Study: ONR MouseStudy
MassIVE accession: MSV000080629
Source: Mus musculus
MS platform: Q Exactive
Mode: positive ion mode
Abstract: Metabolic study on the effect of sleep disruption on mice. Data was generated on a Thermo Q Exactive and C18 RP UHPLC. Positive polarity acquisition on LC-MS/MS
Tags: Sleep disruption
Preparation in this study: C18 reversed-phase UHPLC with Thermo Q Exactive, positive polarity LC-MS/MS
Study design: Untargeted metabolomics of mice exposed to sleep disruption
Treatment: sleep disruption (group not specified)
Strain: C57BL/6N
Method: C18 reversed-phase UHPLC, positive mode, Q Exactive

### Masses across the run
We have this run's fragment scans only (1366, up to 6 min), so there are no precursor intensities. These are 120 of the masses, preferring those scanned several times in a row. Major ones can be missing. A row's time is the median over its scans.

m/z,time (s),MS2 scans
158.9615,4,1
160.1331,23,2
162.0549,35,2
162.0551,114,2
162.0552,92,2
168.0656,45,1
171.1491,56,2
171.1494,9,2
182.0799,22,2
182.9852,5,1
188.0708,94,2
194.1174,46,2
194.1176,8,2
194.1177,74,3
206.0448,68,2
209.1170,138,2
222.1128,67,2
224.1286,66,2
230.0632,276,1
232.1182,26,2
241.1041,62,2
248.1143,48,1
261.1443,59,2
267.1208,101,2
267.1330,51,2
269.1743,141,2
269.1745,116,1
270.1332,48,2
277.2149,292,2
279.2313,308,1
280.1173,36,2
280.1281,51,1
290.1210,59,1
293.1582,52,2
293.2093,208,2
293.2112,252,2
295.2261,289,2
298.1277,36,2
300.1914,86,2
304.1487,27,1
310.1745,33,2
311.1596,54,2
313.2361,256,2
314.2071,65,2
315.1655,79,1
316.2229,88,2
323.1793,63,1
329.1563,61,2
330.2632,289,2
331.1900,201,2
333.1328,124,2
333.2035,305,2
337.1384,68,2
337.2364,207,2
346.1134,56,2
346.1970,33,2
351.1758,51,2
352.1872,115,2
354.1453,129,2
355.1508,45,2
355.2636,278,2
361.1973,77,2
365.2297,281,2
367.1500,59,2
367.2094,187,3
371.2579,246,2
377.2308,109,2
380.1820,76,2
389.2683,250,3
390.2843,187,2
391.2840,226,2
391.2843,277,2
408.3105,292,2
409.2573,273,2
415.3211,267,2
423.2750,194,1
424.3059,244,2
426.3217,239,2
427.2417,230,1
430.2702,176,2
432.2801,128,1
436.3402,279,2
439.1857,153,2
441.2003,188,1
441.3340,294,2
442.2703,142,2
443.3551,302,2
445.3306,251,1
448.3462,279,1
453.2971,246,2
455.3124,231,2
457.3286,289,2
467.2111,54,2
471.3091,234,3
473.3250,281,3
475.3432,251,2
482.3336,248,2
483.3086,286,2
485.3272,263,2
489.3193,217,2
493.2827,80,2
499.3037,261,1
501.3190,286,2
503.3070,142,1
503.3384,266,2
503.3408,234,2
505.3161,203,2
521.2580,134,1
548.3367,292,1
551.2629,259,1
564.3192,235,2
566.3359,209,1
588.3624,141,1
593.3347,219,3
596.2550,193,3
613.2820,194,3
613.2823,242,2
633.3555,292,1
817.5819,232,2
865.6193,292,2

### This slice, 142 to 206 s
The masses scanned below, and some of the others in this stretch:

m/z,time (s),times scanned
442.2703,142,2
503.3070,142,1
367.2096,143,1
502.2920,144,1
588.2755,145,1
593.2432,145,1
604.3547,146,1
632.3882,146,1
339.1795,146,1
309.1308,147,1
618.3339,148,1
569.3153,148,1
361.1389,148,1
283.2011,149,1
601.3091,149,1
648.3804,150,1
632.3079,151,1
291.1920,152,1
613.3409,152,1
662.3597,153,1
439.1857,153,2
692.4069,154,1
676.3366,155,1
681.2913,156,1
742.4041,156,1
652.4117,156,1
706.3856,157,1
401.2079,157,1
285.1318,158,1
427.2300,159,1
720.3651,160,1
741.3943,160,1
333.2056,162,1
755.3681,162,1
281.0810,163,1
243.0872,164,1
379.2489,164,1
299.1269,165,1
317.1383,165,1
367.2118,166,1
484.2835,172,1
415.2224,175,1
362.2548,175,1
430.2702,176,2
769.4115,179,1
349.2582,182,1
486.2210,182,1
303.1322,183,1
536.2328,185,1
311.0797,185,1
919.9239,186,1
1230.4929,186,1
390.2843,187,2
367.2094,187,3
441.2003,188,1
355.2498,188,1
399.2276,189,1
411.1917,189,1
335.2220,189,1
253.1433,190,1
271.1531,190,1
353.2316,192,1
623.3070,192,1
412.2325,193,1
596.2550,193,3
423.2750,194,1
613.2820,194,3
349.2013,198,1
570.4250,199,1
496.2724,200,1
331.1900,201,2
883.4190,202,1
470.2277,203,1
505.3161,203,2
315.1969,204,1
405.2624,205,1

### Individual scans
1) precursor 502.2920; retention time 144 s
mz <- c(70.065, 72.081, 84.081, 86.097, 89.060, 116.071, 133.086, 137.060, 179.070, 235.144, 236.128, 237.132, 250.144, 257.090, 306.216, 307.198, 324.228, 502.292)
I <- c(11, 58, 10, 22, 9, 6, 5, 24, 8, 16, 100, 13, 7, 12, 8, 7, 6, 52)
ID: Ion C27H40N3O6+, likely [M+H]+ of C27H39N3O6; structure open. Likely class: Phenols.
Ranked candidates for C27H39N3O6 [M+H]+:
- COc1cc(CCC(=O)NCCCCNCCCNC(=O)CCc2ccc(O)c(OC)c2)ccc1O (in silico): 0.07
- COc1cc(CCC(=O)NCCCN(CCCCN)C(=O)CCc2ccc(O)c(OC)c2)ccc1O (in silico): 0.03
- not listed: 0.90
Assigned peaks:
- 70.065 = C4H8N+
- 72.081 = C4H10N+
- 84.081 = C5H10N+
- 86.097 = C5H12N+
- 116.071 = C5H10NO2+
- 137.060 = C8H9O2+
- 179.070 = C10H11O3+
- 235.144 = C13H19N2O2+
- 236.128 = C13H18NO3+
- 250.144 = C14H20NO3+
- 257.090 = C11H15NO6+•
- 306.216 = C17H28N3O2+
- 324.228 = C17H30N3O3+
- 502.292 = C27H40N3O6+ (precursor)

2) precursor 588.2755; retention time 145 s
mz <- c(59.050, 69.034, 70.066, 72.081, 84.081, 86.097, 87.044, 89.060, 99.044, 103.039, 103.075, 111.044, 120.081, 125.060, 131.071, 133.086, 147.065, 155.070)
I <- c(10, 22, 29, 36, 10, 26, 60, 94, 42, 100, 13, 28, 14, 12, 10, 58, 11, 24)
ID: By mass alone: 155.070 C8H11O3+, 131.071 C6H11O3+, 125.060 C7H9O2+, 120.081 C8H10N+, 111.044 C6H7O2+, 103.075 C5H11O2+, 103.039 C4H7O3+, 99.044 C5H7O2+, 89.060 C4H9O2+, 87.044 C4H7O2+, 86.097 C5H12N+, 84.081 C5H10N+, 72.081 C4H10N+, 70.066 C4H8N+, 69.034 C4H5O+, 59.050 C3H7O+. Commonly read as 89.060 (polyethylene glycol unit), 86.097 (leucine or isoleucine immonium), 70.066 (proline immonium), though other structures fit. No formula scored well. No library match.

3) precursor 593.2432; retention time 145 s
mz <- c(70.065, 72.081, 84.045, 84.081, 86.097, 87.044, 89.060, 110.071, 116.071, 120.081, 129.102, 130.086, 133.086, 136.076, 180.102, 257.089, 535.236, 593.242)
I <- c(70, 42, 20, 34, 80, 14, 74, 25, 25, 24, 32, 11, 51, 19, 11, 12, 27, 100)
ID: By mass alone: 130.086 C6H12NO2+, 120.081 C8H10N+, 116.071 C5H10NO2+, 110.071 C5H8N3+, 89.060 C4H9O2+, 87.044 C4H7O2+, 86.097 C5H12N+, 84.081 C5H10N+, 84.045 C4H6NO+, 72.081 C4H10N+, 70.065 C4H8N+. Commonly read as 120.081 (phenylalanine immonium), 110.071 (histidine immonium), 89.060 (polyethylene glycol unit), though other structures fit. No formula scored well. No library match.

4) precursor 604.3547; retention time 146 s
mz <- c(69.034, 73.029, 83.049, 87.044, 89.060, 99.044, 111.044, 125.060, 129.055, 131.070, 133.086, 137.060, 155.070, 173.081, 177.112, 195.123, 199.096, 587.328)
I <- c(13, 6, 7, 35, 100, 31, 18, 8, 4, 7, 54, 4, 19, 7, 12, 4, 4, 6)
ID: Ion C26H54NO14+, likely [M+NH4]+ of C26H50O14; structure open.
Assigned peaks:
- 69.034 = C4H5O+
- 73.029 = C3H5O2+
- 83.049 = C5H7O+
- 87.044 = C4H7O2+
- 89.060 = C4H9O2+
- 99.044 = C5H7O2+
- 111.044 = C6H7O2+
- 125.060 = C7H9O2+
- 131.070 = C6H11O3+
- 137.060 = C8H9O2+
- 155.070 = C8H11O3+
- 173.081 = C8H13O4+
- 177.112 = C8H17O4+
- 199.096 = C10H15O4+
- 587.328 = C26H51O14+

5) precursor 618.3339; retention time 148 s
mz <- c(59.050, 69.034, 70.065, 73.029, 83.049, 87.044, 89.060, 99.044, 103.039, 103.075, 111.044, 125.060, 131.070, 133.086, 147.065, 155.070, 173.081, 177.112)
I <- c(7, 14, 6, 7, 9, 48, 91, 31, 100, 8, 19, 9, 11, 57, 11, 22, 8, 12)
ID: Ion C26H52NO15+, likely [M+NH4]+ of C26H48O15; structure open. Likely class: Furofurans.
Assigned peaks:
- 59.050 = C3H7O+
- 69.034 = C4H5O+
- 73.029 = C3H5O2+
- 83.049 = C5H7O+
- 87.044 = C4H7O2+
- 89.060 = C4H9O2+
- 99.044 = C5H7O2+
- 103.039 = C4H7O3+
- 103.075 = C5H11O2+
- 111.044 = C6H7O2+
- 125.060 = C7H9O2+
- 131.070 = C6H11O3+
- 147.065 = C6H11O4+
- 155.070 = C8H11O3+
- 173.081 = C8H13O4+
- 177.112 = C8H17O4+

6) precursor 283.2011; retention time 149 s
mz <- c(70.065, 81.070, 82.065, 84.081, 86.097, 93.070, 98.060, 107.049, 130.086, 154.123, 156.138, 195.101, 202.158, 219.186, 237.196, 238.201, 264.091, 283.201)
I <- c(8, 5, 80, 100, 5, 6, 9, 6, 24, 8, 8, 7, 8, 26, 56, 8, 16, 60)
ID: Composition C15H27N2O3+; not identified further. Likely class: Carboxylic acids and derivatives.
Assigned peaks:
- 70.065 = C4H8N+
- 81.070 = C6H9+
- 82.065 = C5H8N+
- 84.081 = C5H10N+
- 86.097 = C5H12N+
- 93.070 = C7H9+
- 98.060 = C5H8NO+
- 107.049 = C7H7O+
- 130.086 = C6H12NO2+
- 154.123 = C9H16NO+
- 156.138 = C9H18NO+
- 195.101 = C11H15O3+
- 202.158 = C14H20N+
- 219.186 = C14H23N2+
- 237.196 = C14H25N2O+
- 283.201 = C15H27N2O3+ (precursor)

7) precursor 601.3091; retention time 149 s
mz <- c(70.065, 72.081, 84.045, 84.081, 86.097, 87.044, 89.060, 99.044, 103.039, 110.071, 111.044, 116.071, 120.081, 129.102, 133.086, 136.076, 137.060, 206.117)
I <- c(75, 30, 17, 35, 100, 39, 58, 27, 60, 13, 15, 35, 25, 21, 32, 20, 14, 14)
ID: Elutes with scan 5, and the two masses fit one molecule, C26H48O15, as [M+NH4]+ there and [M+H]+ here. Going by this scan only: By mass alone: 136.076 C8H10NO+, 120.081 C8H10N+, 116.071 C5H10NO2+, 111.044 C6H7O2+, 110.071 C5H8N3+, 103.039 C4H7O3+, 89.060 C4H9O2+, 87.044 C4H7O2+, 86.097 C5H12N+, 84.081 C5H10N+, 84.045 C4H6NO+, 72.081 C4H10N+, 70.065 C4H8N+. Commonly read as 136.076 (tyrosine immonium), 120.081 (phenylalanine immonium), 89.060 (polyethylene glycol unit), though other structures fit. No formula scored well. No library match.

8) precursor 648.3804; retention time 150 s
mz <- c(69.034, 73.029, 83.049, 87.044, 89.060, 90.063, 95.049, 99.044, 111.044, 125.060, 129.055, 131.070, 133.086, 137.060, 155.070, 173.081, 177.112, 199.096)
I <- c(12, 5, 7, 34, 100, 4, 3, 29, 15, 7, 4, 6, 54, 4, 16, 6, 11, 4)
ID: Ion C28H58NO15+, likely [M+NH4]+ of C28H54O15; structure open.
Ranked candidates for C28H54O15 [M+NH4]+:
- OCCOCCOCCOCCOCCOCCOC1COC2C(OCCOCCOCCOCCOCCO)COC12 (in silico): 0.14
- not listed: 0.86
Assigned peaks:
- 69.034 = C4H5O+
- 73.029 = C3H5O2+
- 83.049 = C5H7O+
- 87.044 = C4H7O2+
- 89.060 = C4H9O2+
- 99.044 = C5H7O2+
- 111.044 = C6H7O2+
- 125.060 = C7H9O2+
- 131.070 = C6H11O3+
- 137.060 = C8H9O2+
- 155.070 = C8H11O3+
- 173.081 = C8H13O4+
- 177.112 = C8H17O4+

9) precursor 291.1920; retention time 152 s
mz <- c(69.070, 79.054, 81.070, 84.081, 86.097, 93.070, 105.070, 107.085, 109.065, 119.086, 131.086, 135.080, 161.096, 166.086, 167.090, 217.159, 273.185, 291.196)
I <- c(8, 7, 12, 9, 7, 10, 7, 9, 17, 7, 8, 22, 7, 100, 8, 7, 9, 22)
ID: By mass alone: 109.065 C7H9O+, 107.085 C8H11+, 93.070 C7H9+, 86.097 C5H12N+, 84.081 C5H10N+, 81.070 C6H9+, 79.054 C6H7+, 69.070 C5H9+. Tentative formulas, best first: C13H27N2O5+ 0.09. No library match.

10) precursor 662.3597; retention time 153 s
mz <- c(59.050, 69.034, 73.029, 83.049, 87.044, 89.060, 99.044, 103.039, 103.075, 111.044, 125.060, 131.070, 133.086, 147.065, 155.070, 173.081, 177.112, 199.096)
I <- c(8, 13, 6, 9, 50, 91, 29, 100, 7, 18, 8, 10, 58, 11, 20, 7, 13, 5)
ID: Ion C28H56NO16+, likely [M+NH4]+ of C28H52O16; structure open.
Assigned peaks:
- 59.050 = C3H7O+
- 69.034 = C4H5O+
- 73.029 = C3H5O2+
- 83.049 = C5H7O+
- 87.044 = C4H7O2+
- 89.060 = C4H9O2+
- 99.044 = C5H7O2+
- 103.039 = C4H7O3+
- 103.075 = C5H11O2+
- 111.044 = C6H7O2+
- 125.060 = C7H9O2+
- 131.070 = C6H11O3+
- 147.065 = C6H11O4+
- 155.070 = C8H11O3+
- 173.081 = C8H13O4+
- 177.112 = C8H17O4+
- 199.096 = C10H15O4+

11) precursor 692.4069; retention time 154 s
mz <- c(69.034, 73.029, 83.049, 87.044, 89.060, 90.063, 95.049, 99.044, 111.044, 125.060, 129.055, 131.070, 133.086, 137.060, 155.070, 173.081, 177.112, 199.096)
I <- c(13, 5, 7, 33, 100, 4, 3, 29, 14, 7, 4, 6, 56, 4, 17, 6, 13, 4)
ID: Ion C30H62NO16+, likely [M+NH4]+ of C30H58O16; structure open.
Assigned peaks:
- 69.034 = C4H5O+
- 73.029 = C3H5O2+
- 83.049 = C5H7O+
- 87.044 = C4H7O2+
- 89.060 = C4H9O2+
- 99.044 = C5H7O2+
- 111.044 = C6H7O2+
- 125.060 = C7H9O2+
- 131.070 = C6H11O3+
- 155.070 = C8H11O3+
- 173.081 = C8H13O4+
- 177.112 = C8H17O4+

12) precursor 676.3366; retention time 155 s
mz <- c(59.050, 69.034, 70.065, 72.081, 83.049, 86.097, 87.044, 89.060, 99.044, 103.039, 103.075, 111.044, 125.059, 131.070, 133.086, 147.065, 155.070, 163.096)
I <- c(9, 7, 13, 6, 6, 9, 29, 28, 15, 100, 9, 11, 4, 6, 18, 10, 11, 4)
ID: Tentative formulas, best first: C28H54NO17+ 0.77. Under C28H54NO17+: peaks explained: 163.096 C7H15O4+, 155.070 C8H11O3+, 147.065 C6H11O4+, 131.070 C6H11O3+, 125.059 C7H9O2+, 111.044 C6H7O2+, 103.075 C5H11O2+, 103.039 C4H7O3+, 99.044 C5H7O2+, 89.060 C4H9O2+, 87.044 C4H7O2+, 83.049 C5H7O+, 69.034 C4H5O+, 59.050 C3H7O+. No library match.

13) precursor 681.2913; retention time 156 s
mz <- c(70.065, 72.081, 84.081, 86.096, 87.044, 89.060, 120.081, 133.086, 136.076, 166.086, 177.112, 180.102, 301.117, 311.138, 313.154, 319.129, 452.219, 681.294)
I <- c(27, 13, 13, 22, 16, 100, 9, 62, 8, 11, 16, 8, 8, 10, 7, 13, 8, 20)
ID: By mass alone: 136.076 C8H10NO+, 120.081 C8H10N+, 89.060 C4H9O2+, 87.044 C4H7O2+, 86.096 C5H12N+, 84.081 C5H10N+, 72.081 C4H10N+, 70.065 C4H8N+. Commonly read as 89.060 (polyethylene glycol unit), 86.096 (leucine or isoleucine immonium), 70.065 (proline immonium), though other structures fit. Tentative formulas, best first: C25H49N2O19+ 0.22. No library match.

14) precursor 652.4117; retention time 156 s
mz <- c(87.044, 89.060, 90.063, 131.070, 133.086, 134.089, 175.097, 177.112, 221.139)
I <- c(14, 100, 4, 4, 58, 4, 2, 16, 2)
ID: Tentative: HO-PEG14-OH (C28H58O15, [M+NH4]+), C(COCCOCCOCCOCCOCCOCCOCCOCCOCCO)OCCOCCOCCOCCO, or a close isomer.
Assigned peaks:
- 87.044 = C4H7O2+
- 89.060 = C4H9O2+
- 131.070 = C6H11O3+
- 175.097 = C8H15O4+
- 177.112 = C8H17O4+
- 221.139 = C10H21O5+

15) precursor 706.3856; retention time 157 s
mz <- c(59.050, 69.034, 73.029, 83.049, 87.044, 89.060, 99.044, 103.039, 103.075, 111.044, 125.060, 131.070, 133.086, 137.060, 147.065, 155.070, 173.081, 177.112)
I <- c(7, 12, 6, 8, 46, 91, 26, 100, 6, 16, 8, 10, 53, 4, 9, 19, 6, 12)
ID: Ion C30H60NO17+, likely [M+NH4]+ of C30H56O17; structure open.
Assigned peaks:
- 59.050 = C3H7O+
- 69.034 = C4H5O+
- 73.029 = C3H5O2+
- 83.049 = C5H7O+
- 87.044 = C4H7O2+
- 89.060 = C4H9O2+
- 99.044 = C5H7O2+
- 103.039 = C4H7O3+
- 103.075 = C5H11O2+
- 111.044 = C6H7O2+
- 125.060 = C7H9O2+
- 131.070 = C6H11O3+
- 137.060 = C8H9O2+
- 147.065 = C6H11O4+
- 155.070 = C8H11O3+
- 173.081 = C8H13O4+
- 177.112 = C8H17O4+

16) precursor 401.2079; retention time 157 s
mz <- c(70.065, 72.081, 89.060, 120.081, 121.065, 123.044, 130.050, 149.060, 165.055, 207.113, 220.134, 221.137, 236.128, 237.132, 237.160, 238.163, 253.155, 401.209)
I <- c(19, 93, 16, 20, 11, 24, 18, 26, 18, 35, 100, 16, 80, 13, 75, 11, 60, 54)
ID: Ion C22H29N2O5+, likely [M+H]+ of C22H28N2O5; structure open. Likely class: Phenols.
Ranked candidates for C22H28N2O5 [M+H]+:
- O=C(CCc1ccc(O)cc1)NCCCCNC(=O)CCc1ccc(O)c(O)c1 (in silico): 0.21
- not listed: 0.79
Assigned peaks:
- 70.065 = C4H8N+
- 72.081 = C4H10N+
- 120.081 = C8H10N+
- 121.065 = C8H9O+
- 123.044 = C7H7O2+
- 130.050 = C5H8NO3+
- 149.060 = C9H9O2+
- 165.055 = C9H9O3+
- 207.113 = C11H15N2O2+
- 220.134 = C13H18NO2+
- 236.128 = C13H18NO3+
- 237.160 = C13H21N2O2+
- 253.155 = C13H21N2O3+
- 401.209 = C22H29N2O5+ (precursor)

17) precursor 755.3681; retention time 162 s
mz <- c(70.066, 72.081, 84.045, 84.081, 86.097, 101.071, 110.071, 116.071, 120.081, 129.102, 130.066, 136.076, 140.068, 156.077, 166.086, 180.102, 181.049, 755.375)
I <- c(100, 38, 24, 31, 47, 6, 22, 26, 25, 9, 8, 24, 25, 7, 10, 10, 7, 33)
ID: By mass alone: 136.076 C8H10NO+, 130.066 C9H8N+, 120.081 C8H10N+, 116.071 C5H10NO2+, 101.071 C4H9N2O+, 86.097 C5H12N+, 84.081 C5H10N+, 84.045 C4H6NO+, 72.081 C4H10N+, 70.066 C4H8N+. Commonly read as 136.076 (tyrosine immonium), 120.081 (phenylalanine immonium), 86.097 (leucine or isoleucine immonium), though other structures fit. No formula scored well. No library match.

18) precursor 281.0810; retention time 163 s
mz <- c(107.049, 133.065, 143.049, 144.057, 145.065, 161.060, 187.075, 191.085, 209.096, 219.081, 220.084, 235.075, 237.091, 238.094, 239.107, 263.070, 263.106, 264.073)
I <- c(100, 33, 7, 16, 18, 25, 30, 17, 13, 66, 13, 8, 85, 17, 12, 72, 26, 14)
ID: Composition C17H13O4+; not identified further.
Assigned peaks:
- 107.049 = C7H7O+
- 133.065 = C9H9O+
- 143.049 = C10H7O+
- 144.057 = C10H8O+•
- 145.065 = C10H9O+
- 161.060 = C10H9O2+
- 191.085 = C15H11+
- 209.096 = C15H13O+
- 219.081 = C16H11O+
- 235.075 = C16H11O2+
- 237.091 = C16H13O2+
- 263.070 = C17H11O3+

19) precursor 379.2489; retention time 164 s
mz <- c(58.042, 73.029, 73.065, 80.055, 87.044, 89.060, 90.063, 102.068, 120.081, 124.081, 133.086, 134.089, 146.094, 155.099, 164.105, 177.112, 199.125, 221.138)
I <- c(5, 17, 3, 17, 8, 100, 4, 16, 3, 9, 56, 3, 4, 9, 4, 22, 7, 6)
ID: Tentative composition C22H35O5+.
Assigned peaks:
- 73.029 = C3H5O2+
- 87.044 = C4H7O2+

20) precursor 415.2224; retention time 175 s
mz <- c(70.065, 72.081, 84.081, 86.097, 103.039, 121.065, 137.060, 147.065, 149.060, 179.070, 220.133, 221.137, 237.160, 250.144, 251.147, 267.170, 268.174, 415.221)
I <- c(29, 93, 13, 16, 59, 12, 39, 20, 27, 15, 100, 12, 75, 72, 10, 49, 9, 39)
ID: Ion C23H31N2O5+, likely [M+H]+ of C23H30N2O5; structure open. Likely class: Phenols.
Ranked candidates for C23H30N2O5 [M+H]+:
- COc1cc(CCC(=O)NCCCCNC(=O)CCc2ccc(O)cc2)ccc1O (in silico): 0.21
- not listed: 0.79
Assigned peaks:
- 70.065 = C4H8N+
- 72.081 = C4H10N+
- 84.081 = C5H10N+
- 86.097 = C5H12N+
- 103.039 = C4H7O3+
- 121.065 = C8H9O+
- 137.060 = C8H9O2+
- 147.065 = C6H11O4+
- 149.060 = C9H9O2+
- 179.070 = C10H11O3+
- 220.133 = C13H18NO2+
- 237.160 = C13H21N2O2+
- 250.144 = C14H20NO3+
- 267.170 = C14H23N2O3+
- 415.221 = C23H31N2O5+ (precursor)

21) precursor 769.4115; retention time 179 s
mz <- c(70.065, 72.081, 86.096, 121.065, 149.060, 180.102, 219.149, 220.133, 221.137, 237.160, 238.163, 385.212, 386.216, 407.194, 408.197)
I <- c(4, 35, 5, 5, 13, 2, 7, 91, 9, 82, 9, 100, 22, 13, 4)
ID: Tentative composition C44H57N4O8+.
Assigned peaks:
- 70.065 = C4H8N+
- 72.081 = C4H10N+
- 86.096 = C5H12N+
- 121.065 = C8H9O+
- 149.060 = C9H9O2+
- 219.149 = C13H19N2O+
- 220.133 = C13H18NO2+
- 237.160 = C13H21N2O2+
- 385.212 = C22H29N2O4+

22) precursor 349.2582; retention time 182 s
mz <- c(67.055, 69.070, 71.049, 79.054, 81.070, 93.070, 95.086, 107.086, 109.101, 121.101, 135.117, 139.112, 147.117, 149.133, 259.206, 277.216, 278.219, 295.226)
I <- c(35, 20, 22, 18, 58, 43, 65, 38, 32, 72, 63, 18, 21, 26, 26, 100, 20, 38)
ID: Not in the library, but it fragments like FA 18:1;O2 offset by +34.0055 = +H2O2. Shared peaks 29, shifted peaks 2. Formula C18H36O6, [M+H]+. The formula is firmer than the structure.
Assigned peaks:
- 67.055 = C5H7+
- 69.070 = C5H9+
- 71.049 = C4H7O+
- 79.054 = C6H7+
- 81.070 = C6H9+
- 93.070 = C7H9+
- 95.086 = C7H11+
- 107.086 = C8H11+
- 109.101 = C8H13+
- 135.117 = C10H15+
- 139.112 = C9H15O+
- 147.117 = C11H15+
- 149.133 = C11H17+
- 295.226 = C18H31O3+

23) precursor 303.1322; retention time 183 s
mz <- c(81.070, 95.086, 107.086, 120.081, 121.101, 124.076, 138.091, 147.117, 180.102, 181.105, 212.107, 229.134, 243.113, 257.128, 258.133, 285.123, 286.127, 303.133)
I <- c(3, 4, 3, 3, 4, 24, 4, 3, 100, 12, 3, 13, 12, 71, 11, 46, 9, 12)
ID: Ion C16H19N2O4+, likely [M+H]+ of C16H18N2O4; structure open.
Assigned peaks:
- 124.076 = C7H10NO+
- 138.091 = C8H12NO+
- 180.102 = C10H14NO2+
- 229.134 = C14H17N2O+
- 243.113 = C14H15N2O2+
- 257.128 = C15H17N2O2+
- 285.123 = C16H17N2O3+
- 303.133 = C16H19N2O4+ (precursor)

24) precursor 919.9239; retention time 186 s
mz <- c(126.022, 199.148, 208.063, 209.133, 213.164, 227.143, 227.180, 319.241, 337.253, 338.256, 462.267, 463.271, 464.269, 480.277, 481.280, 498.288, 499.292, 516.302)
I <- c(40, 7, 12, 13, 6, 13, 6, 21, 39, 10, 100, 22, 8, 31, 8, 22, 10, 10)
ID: No formula scored well. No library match.

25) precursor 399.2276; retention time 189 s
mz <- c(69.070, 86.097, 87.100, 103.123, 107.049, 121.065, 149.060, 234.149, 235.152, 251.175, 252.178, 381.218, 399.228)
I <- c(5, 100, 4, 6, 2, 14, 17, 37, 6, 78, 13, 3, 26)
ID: Ion C23H31N2O4+, likely [M+H]+ of C23H30N2O4; structure open. Likely class: Phenols.
Assigned peaks:
- 69.070 = C5H9+
- 86.097 = C5H12N+
- 103.123 = C5H15N2+
- 121.065 = C8H9O+
- 149.060 = C9H9O2+
- 234.149 = C14H20NO2+
- 251.175 = C14H23N2O2+
- 399.228 = C23H31N2O4+ (precursor)

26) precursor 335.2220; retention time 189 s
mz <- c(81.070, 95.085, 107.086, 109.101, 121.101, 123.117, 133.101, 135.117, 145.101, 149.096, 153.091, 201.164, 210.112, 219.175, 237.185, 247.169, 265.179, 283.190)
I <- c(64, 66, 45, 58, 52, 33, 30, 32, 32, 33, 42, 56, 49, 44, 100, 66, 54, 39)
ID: Level 4: C20H31O4+.
Assigned peaks:
- 81.070 = C6H9+
- 95.085 = C7H11+
- 107.086 = C8H11+
- 109.101 = C8H13+
- 123.117 = C9H15+
- 135.117 = C10H15+
- 145.101 = C11H13+
- 149.096 = C10H13O+
- 153.091 = C9H13O2+
- 201.164 = C15H21+
- 219.175 = C15H23O+
- 237.185 = C15H25O2+
- 247.169 = C16H23O2+
- 265.179 = C16H25O3+
- 283.190 = C16H27O4+

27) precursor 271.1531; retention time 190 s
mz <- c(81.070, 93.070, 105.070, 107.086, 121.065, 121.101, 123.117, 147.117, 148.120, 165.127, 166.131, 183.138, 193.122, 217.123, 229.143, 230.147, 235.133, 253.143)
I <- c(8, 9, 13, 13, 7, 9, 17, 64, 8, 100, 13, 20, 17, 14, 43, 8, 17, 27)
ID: Composition C14H23O5+; not identified further.
Assigned peaks:
- 81.070 = C6H9+
- 93.070 = C7H9+
- 105.070 = C8H9+
- 107.086 = C8H11+
- 121.065 = C8H9O+
- 123.117 = C9H15+
- 147.117 = C11H15+
- 165.127 = C11H17O+
- 183.138 = C11H19O2+
- 193.122 = C12H17O2+
- 217.123 = C14H17O2+
- 229.143 = C12H21O4+
- 235.133 = C14H19O3+
- 253.143 = C14H21O4+

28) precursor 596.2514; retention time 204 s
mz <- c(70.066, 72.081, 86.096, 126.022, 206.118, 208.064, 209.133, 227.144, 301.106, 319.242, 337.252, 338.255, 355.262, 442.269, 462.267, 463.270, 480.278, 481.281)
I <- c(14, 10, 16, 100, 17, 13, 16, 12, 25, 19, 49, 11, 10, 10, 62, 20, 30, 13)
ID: Tentatively 3-Sulfocholyltaurine, CC(CCC(=O)NCCS(=O)(=O)O)C1CCC2C3C(O)CC4CC(OS(=O)(=O)O)CCC4(C)C3CC(O)C12C or a related isomer (C26H45NO10S2, [M+H]+). Likely class: Steroids and steroid derivatives.
Ranked candidates for C26H45NO10S2 [M+H]+:
- 3-Sulfocholyltaurine, CC(CCC(=O)NCCS(=O)(=O)O)C1CCC2C3C(O)CC4CC(OS(=O)(=O)O)CCC4(C)C3CC(O)C12C: 0.13
- CC(CCC(=O)NCCS(=O)(=O)O)C1CCC2C3C(OS(=O)(=O)O)CC4CC(O)CCC4(C)C3CC(O)C12C: 0.06
- CC(CCC(=O)NCCS(=O)(=O)O)C1CCC2C3C(OS(=O)(=O)O)C(O)C4CC(O)CCC4(C)C3CCC12C: 0.03
- not listed: 0.78
Assigned peaks:
- 70.066 = C4H8N+
- 72.081 = C4H10N+
- 86.096 = C5H12N+
- 126.022 = C2H8NO3S+
- 206.118 = C12H16NO2+
- 208.064 = C7H14NO4S+
- 209.133 = C16H17+
- 319.242 = C24H31+
- 337.252 = C24H33O+
- 355.262 = C24H35O2+
- 462.267 = C22H40NO9+
- 480.278 = C22H42NO10+

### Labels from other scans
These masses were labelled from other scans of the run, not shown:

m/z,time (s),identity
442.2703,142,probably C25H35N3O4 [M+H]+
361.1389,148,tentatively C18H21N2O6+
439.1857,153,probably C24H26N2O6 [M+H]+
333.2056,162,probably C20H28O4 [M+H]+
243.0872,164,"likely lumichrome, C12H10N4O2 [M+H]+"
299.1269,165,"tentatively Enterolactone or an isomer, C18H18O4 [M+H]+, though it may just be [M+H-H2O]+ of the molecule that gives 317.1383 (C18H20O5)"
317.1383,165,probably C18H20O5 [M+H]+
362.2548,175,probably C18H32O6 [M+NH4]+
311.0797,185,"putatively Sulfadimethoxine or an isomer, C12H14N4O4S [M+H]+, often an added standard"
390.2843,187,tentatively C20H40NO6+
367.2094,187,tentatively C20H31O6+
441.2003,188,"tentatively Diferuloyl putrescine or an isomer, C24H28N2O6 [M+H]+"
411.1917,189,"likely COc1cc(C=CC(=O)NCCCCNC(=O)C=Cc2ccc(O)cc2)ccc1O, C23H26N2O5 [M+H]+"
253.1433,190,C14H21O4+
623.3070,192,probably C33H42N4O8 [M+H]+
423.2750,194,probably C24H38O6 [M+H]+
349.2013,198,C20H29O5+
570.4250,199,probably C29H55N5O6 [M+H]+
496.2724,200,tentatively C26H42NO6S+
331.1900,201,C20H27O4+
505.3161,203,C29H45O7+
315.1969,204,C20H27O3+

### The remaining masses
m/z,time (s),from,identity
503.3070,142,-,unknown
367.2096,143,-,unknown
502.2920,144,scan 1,probably C27H39N3O6 [M+H]+
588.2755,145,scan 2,unknown
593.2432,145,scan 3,unknown
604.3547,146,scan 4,"probably C26H50O14 [M+NH4]+, in a PEG-type series, so probably a contaminant"
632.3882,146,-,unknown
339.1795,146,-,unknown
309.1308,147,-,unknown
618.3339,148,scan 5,probably C26H48O15 [M+NH4]+
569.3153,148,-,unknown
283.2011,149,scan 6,C15H27N2O3+
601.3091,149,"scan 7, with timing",probably [M+H]+ of the molecule that gives 618.3339 (C26H48O15)
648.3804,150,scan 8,"probably C28H54O15 [M+NH4]+, in a PEG-type series, so probably a contaminant"
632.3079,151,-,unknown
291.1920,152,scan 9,unknown
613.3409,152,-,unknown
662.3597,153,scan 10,probably C28H52O16 [M+NH4]+
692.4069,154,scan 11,"probably C30H58O16 [M+NH4]+, in a PEG-type series, so probably a contaminant"
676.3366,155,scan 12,unknown
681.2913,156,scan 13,unknown
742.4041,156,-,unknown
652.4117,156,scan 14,"tentatively HO-PEG14-OH or an isomer, C28H58O15 [M+NH4]+, usually a lab contaminant"
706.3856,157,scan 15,probably C30H56O17 [M+NH4]+
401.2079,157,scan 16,probably C22H28N2O5 [M+H]+
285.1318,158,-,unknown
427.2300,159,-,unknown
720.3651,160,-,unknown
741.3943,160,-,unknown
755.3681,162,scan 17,unknown
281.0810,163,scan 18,C17H13O4+
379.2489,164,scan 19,tentatively C22H35O5+
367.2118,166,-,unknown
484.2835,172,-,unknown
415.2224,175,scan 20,probably C23H30N2O5 [M+H]+
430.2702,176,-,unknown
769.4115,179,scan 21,tentatively C44H57N4O8+
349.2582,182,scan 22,probably C18H36O6 [M+H]+
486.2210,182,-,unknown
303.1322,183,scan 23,probably C16H18N2O4 [M+H]+
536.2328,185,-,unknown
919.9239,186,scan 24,unknown
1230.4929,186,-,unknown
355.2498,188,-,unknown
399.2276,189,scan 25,probably C23H30N2O4 [M+H]+
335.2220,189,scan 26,C20H31O4+
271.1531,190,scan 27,C14H23O5+
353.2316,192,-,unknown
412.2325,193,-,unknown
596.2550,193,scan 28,"tentatively 3-Sulfocholyltaurine or an isomer, C26H45NO10S2 [M+H]+"
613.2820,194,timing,probably [M+NH4]+ of the molecule that gives 596.2550 (tentatively 3-Sulfocholyltaurine or an isomer)
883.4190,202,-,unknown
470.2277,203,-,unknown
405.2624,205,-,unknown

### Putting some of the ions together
- At 148 s, 2 masses probably come from one molecule, C26H48O15: 618.3339 [M+NH4]+ and 601.3091 [M+H]+.
- At 193 s, 2 masses probably come from one molecule, tentatively 3-Sulfocholyltaurine or an isomer (C26H45NO10S2): 596.2550 [M+H]+ and 613.2820 [M+NH4]+.